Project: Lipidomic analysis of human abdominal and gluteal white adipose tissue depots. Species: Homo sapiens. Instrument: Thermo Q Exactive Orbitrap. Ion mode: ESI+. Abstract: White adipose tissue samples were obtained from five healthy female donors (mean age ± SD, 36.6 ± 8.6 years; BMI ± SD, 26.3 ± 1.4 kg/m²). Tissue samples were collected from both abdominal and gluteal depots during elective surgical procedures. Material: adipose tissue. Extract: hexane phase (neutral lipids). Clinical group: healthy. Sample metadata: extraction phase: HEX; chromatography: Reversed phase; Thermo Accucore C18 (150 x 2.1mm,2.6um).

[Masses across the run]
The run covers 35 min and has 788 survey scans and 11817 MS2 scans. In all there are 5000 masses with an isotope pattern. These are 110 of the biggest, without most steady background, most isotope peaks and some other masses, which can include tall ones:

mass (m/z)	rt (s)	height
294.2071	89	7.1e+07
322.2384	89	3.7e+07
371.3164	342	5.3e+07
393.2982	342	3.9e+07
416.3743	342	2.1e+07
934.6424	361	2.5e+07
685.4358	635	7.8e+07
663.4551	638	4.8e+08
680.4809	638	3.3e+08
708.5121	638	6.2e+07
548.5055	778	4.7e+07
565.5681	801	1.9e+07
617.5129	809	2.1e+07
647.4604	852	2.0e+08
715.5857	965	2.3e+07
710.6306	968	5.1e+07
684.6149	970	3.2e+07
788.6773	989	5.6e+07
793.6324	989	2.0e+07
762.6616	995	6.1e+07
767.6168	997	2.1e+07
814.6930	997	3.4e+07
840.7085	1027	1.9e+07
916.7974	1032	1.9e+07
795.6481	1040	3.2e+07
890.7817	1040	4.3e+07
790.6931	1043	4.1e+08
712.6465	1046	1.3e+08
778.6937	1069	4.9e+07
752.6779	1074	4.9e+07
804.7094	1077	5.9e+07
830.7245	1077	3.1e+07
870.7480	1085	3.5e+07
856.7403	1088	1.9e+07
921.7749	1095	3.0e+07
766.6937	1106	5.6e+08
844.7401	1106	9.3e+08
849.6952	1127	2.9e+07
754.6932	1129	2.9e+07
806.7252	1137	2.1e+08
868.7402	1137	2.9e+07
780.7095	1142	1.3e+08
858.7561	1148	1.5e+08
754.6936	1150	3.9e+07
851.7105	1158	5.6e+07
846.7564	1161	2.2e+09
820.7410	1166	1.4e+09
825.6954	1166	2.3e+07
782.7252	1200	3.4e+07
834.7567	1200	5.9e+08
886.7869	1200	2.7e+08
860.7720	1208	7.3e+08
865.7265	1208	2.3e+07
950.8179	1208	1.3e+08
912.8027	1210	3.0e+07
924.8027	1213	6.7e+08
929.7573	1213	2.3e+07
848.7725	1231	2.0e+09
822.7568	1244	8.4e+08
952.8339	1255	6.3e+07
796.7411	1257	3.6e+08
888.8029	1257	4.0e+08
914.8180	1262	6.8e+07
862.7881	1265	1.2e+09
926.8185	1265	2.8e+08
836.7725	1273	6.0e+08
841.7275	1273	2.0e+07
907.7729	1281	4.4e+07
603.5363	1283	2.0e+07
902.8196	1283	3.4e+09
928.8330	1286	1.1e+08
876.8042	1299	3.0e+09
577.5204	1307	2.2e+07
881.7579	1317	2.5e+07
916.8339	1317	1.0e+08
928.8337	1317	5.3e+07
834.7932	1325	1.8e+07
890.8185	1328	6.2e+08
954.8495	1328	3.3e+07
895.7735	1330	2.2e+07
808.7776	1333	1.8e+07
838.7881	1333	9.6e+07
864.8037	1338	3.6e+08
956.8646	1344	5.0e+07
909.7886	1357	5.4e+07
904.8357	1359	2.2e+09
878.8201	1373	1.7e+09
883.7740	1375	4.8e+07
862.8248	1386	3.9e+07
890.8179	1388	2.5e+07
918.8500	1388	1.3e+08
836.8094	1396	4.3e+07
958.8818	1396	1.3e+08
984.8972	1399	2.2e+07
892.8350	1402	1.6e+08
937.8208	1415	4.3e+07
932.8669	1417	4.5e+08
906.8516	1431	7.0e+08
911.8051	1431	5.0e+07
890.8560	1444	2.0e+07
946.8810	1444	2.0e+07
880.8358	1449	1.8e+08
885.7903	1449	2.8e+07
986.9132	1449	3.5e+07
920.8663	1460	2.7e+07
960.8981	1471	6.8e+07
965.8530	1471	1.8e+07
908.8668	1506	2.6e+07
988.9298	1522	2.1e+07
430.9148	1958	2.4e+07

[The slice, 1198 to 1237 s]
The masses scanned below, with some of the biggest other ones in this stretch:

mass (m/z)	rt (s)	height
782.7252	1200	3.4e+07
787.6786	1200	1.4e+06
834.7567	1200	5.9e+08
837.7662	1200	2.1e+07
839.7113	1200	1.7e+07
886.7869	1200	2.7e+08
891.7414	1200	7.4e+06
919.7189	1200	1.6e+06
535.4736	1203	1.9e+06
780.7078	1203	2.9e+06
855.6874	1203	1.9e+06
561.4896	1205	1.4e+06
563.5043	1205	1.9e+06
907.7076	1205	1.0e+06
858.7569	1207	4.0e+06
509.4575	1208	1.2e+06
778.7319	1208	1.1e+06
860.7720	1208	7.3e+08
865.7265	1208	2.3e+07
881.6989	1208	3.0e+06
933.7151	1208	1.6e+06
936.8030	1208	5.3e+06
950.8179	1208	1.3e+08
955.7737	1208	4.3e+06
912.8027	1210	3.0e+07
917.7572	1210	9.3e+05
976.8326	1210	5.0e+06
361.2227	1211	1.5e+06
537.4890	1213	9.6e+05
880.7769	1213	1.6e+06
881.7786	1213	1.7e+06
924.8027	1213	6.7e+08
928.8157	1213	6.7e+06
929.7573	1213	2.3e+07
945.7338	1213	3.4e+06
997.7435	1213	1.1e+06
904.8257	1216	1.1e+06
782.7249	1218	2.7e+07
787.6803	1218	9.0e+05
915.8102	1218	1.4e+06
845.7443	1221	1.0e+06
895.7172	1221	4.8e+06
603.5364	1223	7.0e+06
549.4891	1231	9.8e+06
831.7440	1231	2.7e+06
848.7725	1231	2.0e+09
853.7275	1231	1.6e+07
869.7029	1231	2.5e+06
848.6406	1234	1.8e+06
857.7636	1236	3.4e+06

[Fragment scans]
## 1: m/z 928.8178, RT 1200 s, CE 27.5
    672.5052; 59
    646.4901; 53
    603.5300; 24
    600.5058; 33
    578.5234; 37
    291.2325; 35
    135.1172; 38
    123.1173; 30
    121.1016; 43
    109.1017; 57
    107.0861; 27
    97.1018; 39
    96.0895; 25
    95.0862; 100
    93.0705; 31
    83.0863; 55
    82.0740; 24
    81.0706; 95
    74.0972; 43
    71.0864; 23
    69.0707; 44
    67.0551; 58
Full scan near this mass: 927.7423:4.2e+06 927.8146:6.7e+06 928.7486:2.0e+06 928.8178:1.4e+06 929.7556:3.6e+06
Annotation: By mass alone: 109.1017 C8H13+, 95.0862 C7H11+, 83.0863 C6H11+, 81.0706 C6H9+, 67.0551 C5H7+. No formula scored well. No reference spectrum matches. The spectrum may be mixed.

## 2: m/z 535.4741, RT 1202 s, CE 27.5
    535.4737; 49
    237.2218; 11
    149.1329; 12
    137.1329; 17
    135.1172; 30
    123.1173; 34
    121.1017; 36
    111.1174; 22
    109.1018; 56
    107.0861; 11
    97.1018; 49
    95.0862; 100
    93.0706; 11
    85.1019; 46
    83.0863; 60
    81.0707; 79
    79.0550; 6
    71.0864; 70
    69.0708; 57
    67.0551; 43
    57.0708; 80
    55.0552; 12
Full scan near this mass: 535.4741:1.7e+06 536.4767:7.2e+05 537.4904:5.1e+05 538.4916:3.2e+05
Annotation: Assigned ions: 95.0862 C7H11+, 81.0707 C6H9+, 71.0864 C5H11+, 57.0708 C4H9+. Likely formula C34H64O5 ([M+H-H2O]+, ion C34H63O4+). (p = 0.81)

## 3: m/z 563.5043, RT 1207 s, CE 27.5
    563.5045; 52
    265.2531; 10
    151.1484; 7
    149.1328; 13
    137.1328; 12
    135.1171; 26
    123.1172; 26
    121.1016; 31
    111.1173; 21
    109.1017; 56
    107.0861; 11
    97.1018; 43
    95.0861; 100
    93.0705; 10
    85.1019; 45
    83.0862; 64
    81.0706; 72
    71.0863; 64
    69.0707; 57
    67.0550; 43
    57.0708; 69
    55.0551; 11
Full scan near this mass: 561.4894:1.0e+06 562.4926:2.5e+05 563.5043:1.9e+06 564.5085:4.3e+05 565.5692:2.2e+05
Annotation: Peaks explained: 95.0861 C7H11+, 81.0706 C6H9+. The ion is C36H67O4+. (p = 0.99)

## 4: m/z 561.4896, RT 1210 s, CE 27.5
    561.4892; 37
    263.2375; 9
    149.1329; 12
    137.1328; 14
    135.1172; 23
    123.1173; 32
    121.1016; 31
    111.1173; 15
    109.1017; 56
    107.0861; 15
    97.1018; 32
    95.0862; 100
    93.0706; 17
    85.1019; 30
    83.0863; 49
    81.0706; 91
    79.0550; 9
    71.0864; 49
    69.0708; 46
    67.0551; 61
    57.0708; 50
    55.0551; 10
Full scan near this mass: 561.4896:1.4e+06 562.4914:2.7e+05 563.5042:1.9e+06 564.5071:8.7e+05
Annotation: Assigned ions: 109.1017 C8H13+, 95.0862 C7H11+, 81.0706 C6H9+, 71.0864 C5H11+, 67.0551 C5H7+, 57.0708 C4H9+. The ion is C36H65O4+. (p = 1.00)

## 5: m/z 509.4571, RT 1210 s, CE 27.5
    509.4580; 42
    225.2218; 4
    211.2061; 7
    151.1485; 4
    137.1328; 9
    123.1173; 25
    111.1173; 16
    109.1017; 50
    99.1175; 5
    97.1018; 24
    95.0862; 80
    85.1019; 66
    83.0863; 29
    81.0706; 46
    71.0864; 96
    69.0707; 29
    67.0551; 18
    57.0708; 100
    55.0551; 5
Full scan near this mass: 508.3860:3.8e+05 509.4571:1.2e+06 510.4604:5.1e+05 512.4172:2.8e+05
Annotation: Assigned ions: 109.1017 C8H13+, 95.0862 C7H11+, 85.1019 C6H13+, 81.0706 C6H9+, 71.0864 C5H11+, 57.0708 C4H9+. The ion is C32H61O4+. (p = 0.92)

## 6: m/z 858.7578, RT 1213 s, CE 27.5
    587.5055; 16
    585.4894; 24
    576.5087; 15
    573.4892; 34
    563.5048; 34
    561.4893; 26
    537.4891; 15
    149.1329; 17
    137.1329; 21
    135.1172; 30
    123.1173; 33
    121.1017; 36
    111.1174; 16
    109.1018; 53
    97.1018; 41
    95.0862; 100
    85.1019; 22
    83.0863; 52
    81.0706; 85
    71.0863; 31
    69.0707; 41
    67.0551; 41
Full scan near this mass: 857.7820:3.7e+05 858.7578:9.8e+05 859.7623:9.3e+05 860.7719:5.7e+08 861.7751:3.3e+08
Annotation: Fragments: 109.1018 C8H13+, 95.0862 C7H11+, 81.0706 C6H9+. [M+NH4]+ of TG 51:4, C54H96O6 (rule-based lipid annotation).

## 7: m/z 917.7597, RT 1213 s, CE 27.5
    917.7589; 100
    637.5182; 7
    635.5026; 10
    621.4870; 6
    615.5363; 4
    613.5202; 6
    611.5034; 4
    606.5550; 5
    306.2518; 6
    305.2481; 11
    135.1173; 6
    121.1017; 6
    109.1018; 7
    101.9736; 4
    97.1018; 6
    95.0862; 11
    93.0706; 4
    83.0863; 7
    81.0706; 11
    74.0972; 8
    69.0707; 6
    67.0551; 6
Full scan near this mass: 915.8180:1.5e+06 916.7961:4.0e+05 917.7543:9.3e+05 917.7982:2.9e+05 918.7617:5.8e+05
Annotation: Tentative composition C58H102NaO6+.

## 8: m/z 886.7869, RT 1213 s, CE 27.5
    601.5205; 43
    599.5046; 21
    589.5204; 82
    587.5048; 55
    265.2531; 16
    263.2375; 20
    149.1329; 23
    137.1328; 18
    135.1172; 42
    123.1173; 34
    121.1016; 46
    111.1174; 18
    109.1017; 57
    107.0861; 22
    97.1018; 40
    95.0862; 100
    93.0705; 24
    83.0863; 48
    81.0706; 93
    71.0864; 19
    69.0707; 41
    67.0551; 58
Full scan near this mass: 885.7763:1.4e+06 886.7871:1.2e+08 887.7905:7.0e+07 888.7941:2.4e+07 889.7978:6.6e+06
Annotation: Assigned ions: 589.5204 C38H69O4+, 95.0862 C7H11+, 81.0706 C6H9+, 67.0551 C5H7+. Level 3: TG 53:4 | C56H100O6 | [M+NH4]+.

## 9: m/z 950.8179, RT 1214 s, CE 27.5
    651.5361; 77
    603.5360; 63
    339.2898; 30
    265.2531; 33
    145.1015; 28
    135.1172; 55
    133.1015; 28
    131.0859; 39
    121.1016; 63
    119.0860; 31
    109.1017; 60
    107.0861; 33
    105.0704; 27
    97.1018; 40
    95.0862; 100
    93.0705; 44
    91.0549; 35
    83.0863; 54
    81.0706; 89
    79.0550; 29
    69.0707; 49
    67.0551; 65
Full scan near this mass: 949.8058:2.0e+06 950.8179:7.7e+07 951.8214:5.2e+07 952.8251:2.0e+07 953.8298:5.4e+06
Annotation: Assigned product ions: 651.5361 C43H71O4+, 95.0862 C7H11+, 81.0706 C6H9+, 67.0551 C5H7+. Lipid: TG 58:7 (C61H104O6, [M+NH4]+). Only the total of carbons and double bonds is known.

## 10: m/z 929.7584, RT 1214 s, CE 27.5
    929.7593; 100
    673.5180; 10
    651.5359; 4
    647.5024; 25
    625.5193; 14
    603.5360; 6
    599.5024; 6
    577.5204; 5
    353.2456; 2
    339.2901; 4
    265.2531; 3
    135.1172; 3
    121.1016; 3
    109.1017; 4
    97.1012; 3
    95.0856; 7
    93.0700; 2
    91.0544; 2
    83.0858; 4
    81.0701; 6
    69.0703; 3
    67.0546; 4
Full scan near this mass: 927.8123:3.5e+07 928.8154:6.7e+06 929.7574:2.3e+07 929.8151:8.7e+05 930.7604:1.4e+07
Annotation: Fragments: 673.5180 C43H70NaO4+, 647.5024 C41H68NaO4+, 625.5193 C39H70NaO4+, 95.0856 C7H11+. Tentative composition C59H102NaO6+.

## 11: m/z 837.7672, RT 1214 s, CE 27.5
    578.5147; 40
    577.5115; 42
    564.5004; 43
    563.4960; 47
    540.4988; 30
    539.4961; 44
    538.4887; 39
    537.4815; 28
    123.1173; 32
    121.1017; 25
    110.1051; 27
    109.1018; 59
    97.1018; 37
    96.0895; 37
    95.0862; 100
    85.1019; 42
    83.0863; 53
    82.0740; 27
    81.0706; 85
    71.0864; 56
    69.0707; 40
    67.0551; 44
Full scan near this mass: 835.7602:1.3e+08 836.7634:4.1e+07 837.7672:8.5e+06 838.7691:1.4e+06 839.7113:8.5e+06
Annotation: The ion is C51H101N2O6+. Another ion of the same compound would help confirm this. (p = 0.96)

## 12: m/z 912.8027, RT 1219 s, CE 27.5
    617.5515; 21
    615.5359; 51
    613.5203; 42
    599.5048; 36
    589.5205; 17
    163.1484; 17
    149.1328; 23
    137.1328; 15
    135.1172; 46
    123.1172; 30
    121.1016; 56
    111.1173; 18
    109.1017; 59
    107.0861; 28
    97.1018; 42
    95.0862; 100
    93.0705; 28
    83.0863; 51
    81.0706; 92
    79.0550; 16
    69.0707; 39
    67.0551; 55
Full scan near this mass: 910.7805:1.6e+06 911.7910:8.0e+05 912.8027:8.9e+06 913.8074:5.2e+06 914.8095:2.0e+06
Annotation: Fragment formulas: 109.1017 C8H13+, 95.0862 C7H11+, 81.0706 C6H9+. Level 3: TG 55:5 | C58H102O6 | [M+NH4]+.

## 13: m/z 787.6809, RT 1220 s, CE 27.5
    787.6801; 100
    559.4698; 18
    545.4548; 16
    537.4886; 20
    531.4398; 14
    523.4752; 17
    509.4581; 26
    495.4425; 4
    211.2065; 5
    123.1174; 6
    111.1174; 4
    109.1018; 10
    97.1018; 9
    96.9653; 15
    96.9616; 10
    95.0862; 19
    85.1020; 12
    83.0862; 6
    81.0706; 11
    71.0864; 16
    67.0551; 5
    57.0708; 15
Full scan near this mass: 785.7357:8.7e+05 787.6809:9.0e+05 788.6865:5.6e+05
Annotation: Fragments: 523.4752 C33H63O4+, 95.0862 C7H11+. Tentative composition C48H92NaO6+.

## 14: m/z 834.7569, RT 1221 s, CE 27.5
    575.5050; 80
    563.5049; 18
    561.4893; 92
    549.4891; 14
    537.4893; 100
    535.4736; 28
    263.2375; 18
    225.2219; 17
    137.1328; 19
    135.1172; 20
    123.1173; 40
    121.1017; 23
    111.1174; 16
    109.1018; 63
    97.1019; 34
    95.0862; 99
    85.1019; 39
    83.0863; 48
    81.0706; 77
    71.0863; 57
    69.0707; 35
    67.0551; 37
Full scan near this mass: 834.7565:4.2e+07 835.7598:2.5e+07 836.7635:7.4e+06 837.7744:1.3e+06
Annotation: Assigned product ions: 561.4893 C36H65O4+, 537.4893 C34H65O4+, 95.0862 C7H11+. triacylglycerol; TG 49:2; C52H96O6; [M+NH4]+. Only the total of carbons and double bonds is known.

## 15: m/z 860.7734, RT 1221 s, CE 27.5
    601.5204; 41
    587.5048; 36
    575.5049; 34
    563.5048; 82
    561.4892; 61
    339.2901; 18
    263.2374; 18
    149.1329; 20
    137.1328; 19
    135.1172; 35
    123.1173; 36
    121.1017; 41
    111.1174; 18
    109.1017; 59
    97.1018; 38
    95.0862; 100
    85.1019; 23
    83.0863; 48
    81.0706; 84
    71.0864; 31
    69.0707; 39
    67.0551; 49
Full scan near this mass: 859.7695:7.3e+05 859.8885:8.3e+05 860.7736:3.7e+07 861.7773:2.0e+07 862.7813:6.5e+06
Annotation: Assigned product ions: 563.5048 C36H67O4+, 561.4892 C36H65O4+, 95.0862 C7H11+, 81.0706 C6H9+. Lipid: TG 51:3 (C54H98O6, [M+NH4]+). Only the total of carbons and double bonds is known.

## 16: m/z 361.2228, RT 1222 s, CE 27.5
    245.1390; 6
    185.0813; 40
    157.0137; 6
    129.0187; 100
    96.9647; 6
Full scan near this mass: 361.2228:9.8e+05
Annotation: Assigned product ions: 185.0813 C9H13O4+, 157.0137 C6H5O5+, 129.0187 C5H5O4+. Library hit: Tributyl citrate; C18H32O7; [M+H]+; CCCCOC(=O)CC(O)(CC(=O)OCCCC)C(=O)OCCCC.

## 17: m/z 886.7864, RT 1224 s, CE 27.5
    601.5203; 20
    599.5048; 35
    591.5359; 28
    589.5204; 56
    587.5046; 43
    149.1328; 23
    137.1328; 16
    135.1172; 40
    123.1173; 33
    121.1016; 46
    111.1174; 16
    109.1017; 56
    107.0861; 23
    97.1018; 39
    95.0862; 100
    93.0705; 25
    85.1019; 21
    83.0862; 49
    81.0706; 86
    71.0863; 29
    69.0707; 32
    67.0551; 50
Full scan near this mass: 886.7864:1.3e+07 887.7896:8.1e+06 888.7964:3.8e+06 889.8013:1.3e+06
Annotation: Fragments: 95.0862 C7H11+, 81.0706 C6H9+. [M+NH4]+ of TG 53:4, C56H100O6 (rule-based lipid annotation).

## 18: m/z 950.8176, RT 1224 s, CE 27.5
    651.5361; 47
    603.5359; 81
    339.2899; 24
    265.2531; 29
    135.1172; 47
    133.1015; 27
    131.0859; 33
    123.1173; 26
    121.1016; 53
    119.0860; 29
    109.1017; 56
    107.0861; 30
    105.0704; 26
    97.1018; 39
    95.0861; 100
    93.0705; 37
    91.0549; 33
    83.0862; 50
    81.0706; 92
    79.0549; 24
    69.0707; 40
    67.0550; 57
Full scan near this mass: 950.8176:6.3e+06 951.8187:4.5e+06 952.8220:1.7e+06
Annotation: Peaks explained: 603.5359 C39H71O4+, 95.0861 C7H11+, 81.0706 C6H9+, 67.0550 C5H7+. triacylglycerol; TG 58:7; C61H104O6; [M+NH4]+.

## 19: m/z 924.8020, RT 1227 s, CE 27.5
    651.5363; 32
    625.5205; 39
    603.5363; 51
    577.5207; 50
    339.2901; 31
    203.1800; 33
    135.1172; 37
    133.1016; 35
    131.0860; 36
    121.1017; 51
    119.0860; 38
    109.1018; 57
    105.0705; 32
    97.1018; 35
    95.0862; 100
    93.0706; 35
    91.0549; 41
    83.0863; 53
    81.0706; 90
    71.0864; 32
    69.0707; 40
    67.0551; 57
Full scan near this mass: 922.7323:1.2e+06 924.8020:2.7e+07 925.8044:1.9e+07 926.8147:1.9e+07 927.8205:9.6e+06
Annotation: This mass peaks at the same time as that of scan 10, and together they fit one molecule, C59H102O6, as [M+Na]+ there and [M+NH4]+ here. Assigned ions: 95.0862 C7H11+, 81.0706 C6H9+. Level 3: TG 56:6 | C59H102O6 | [M+NH4]+.

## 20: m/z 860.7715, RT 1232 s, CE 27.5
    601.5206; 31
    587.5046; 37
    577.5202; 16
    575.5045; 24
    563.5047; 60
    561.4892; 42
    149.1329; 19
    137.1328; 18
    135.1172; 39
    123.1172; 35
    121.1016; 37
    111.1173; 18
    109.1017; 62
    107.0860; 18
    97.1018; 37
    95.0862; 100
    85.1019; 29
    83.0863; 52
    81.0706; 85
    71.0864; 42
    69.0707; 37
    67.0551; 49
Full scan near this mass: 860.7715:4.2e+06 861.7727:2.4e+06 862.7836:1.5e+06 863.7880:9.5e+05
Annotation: Assigned product ions: 563.5047 C36H67O4+, 109.1017 C8H13+, 95.0862 C7H11+, 81.0706 C6H9+. triacylglycerol; TG 51:3; C54H98O6; [M+NH4]+. Sum composition; the individual chains are not resolved.

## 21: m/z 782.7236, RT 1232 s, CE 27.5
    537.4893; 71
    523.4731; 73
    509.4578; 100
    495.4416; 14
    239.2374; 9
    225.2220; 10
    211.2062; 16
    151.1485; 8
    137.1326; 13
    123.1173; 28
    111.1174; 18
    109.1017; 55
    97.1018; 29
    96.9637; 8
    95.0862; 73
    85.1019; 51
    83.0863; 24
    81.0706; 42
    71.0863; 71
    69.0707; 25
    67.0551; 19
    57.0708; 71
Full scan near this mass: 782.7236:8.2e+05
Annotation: Assigned product ions: 537.4893 C34H65O4+, 523.4731 C33H63O4+, 509.4578 C32H61O4+, 95.0862 C7H11+, 71.0863 C5H11+, 57.0708 C4H9+. Lipid: TG 45:0 (C48H92O6, [M+NH4]+). Only the total of carbons and double bonds is known.

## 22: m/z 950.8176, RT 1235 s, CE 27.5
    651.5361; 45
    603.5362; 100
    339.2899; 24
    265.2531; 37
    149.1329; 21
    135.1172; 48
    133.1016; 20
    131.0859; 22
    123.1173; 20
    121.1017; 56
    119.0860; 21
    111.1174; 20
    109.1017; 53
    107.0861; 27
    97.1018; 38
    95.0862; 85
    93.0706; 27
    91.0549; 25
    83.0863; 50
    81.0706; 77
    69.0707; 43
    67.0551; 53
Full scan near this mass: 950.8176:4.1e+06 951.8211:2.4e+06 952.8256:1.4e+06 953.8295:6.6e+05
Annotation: Assigned product ions: 603.5362 C39H71O4+, 95.0862 C7H11+, 81.0706 C6H9+, 67.0551 C5H7+. triacylglycerol; TG 58:7; C61H104O6; [M+NH4]+.

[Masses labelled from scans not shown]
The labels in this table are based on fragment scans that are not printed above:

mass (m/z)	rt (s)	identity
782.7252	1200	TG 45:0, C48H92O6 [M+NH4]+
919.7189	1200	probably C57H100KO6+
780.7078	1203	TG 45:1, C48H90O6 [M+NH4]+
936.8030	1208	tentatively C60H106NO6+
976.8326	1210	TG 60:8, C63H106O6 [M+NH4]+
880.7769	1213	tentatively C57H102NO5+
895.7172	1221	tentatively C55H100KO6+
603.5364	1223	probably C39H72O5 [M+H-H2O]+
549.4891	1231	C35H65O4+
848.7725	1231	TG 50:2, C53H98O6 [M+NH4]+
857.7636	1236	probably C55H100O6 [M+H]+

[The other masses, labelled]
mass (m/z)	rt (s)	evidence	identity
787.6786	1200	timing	probably [M+Na]+ of the molecule that gives 782.7252 (TG 45:0)
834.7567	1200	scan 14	TG 49:2, C52H96O6 [M+NH4]+
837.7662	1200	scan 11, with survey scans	probably an isotope peak of 834.7567, and not the ion that its scan alone suggests
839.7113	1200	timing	probably [M+Na]+ of the molecule that gives 834.7567 (TG 49:2)
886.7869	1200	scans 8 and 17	TG 53:4, C56H100O6 [M+NH4]+
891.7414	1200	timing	probably [M+Na]+ of the molecule that gives 886.7869 (TG 53:4)
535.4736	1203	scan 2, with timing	C34H63O4+, probably an in-source fragment of the molecule that gives 834.7567 (TG 49:2)
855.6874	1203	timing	probably [M+K]+ of the molecule that gives 834.7567 (TG 49:2)
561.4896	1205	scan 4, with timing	C36H65O4+, probably an in-source fragment of the molecule that gives 860.7720 (TG 51:3)
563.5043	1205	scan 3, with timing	C36H67O4+, probably an in-source fragment of the molecule that gives 860.7720 (TG 51:3)
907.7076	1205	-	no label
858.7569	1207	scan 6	TG 51:4, C54H96O6 [M+NH4]+
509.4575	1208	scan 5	C32H61O4+
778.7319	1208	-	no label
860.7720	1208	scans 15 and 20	TG 51:3, C54H98O6 [M+NH4]+
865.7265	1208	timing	probably [M+Na]+ of the molecule that gives 860.7720 (TG 51:3)
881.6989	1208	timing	probably [M+K]+ of the molecule that gives 860.7720 (TG 51:3)
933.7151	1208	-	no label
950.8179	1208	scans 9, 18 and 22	TG 58:7, C61H104O6 [M+NH4]+
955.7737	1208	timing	probably [M+Na]+ of the molecule that gives 950.8179 (TG 58:7)
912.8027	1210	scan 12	TG 55:5, C58H102O6 [M+NH4]+
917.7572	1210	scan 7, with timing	probably [M+Na]+ of the molecule that gives 912.8027 (TG 55:5)
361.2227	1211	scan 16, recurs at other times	putatively Tributyl citrate, C18H32O7 [M+H]+, usually a lab contaminant (perhaps background, or a peak's tail)
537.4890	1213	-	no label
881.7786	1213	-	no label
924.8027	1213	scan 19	TG 56:6, C59H102O6 [M+NH4]+
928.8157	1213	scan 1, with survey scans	probably an isotope peak of 924.8027
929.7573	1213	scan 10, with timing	probably [M+Na]+ of the molecule that gives 924.8027 (TG 56:6)
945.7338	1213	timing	probably [M+K]+ of the molecule that gives 924.8027 (TG 56:6)
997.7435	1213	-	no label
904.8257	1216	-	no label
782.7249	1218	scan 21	TG 45:0, C48H92O6 [M+NH4]+
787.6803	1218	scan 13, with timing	probably [M+Na]+ of the molecule that gives 782.7249 (TG 45:0)
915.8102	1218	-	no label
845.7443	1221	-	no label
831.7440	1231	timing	probably [M+H]+ of the molecule that gives 848.7725 (TG 50:2)
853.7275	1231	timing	probably [M+Na]+ of the molecule that gives 848.7725 (TG 50:2)
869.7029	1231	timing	probably [M+K]+ of the molecule that gives 848.7725 (TG 50:2)
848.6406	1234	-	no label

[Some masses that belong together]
- At 1200 s, 4 masses probably come from one molecule, TG 49:2 (C52H96O6): 834.7567 [M+NH4]+, 839.7113 [M+Na]+, 855.6874 [M+K]+ and 535.4736 fragment.
- At 1200 s, 2 masses probably come from one molecule, TG 53:4 (C56H100O6): 886.7869 [M+NH4]+ and 891.7414 [M+Na]+.
- At 1200 s, 2 masses probably come from one molecule, TG 45:0 (C48H92O6): 782.7252 [M+NH4]+ and 787.6786 [M+Na]+.
- At 1208 s, 5 masses probably come from one molecule, TG 51:3 (C54H98O6): 860.7720 [M+NH4]+, 865.7265 [M+Na]+, 881.6989 [M+K]+, 561.4896 fragment and 563.5043 fragment.
- At 1208 s, 2 masses probably come from one molecule, TG 58:7 (C61H104O6): 950.8179 [M+NH4]+ and 955.7737 [M+Na]+.
- At 1210 s, 2 masses probably come from one molecule, TG 55:5 (C58H102O6): 912.8027 [M+NH4]+ and 917.7572 [M+Na]+.
- At 1213 s, 3 masses probably come from one molecule, TG 56:6 (C59H102O6): 924.8027 [M+NH4]+, 929.7573 [M+Na]+ and 945.7338 [M+K]+.
- At 1218 s, 2 masses probably come from one molecule, TG 45:0 (C48H92O6): 782.7249 [M+NH4]+ and 787.6803 [M+Na]+.
- At 1231 s, 4 masses probably come from one molecule, TG 50:2 (C53H98O6): 848.7725 [M+NH4]+, 831.7440 [M+H]+, 853.7275 [M+Na]+ and 869.7029 [M+K]+.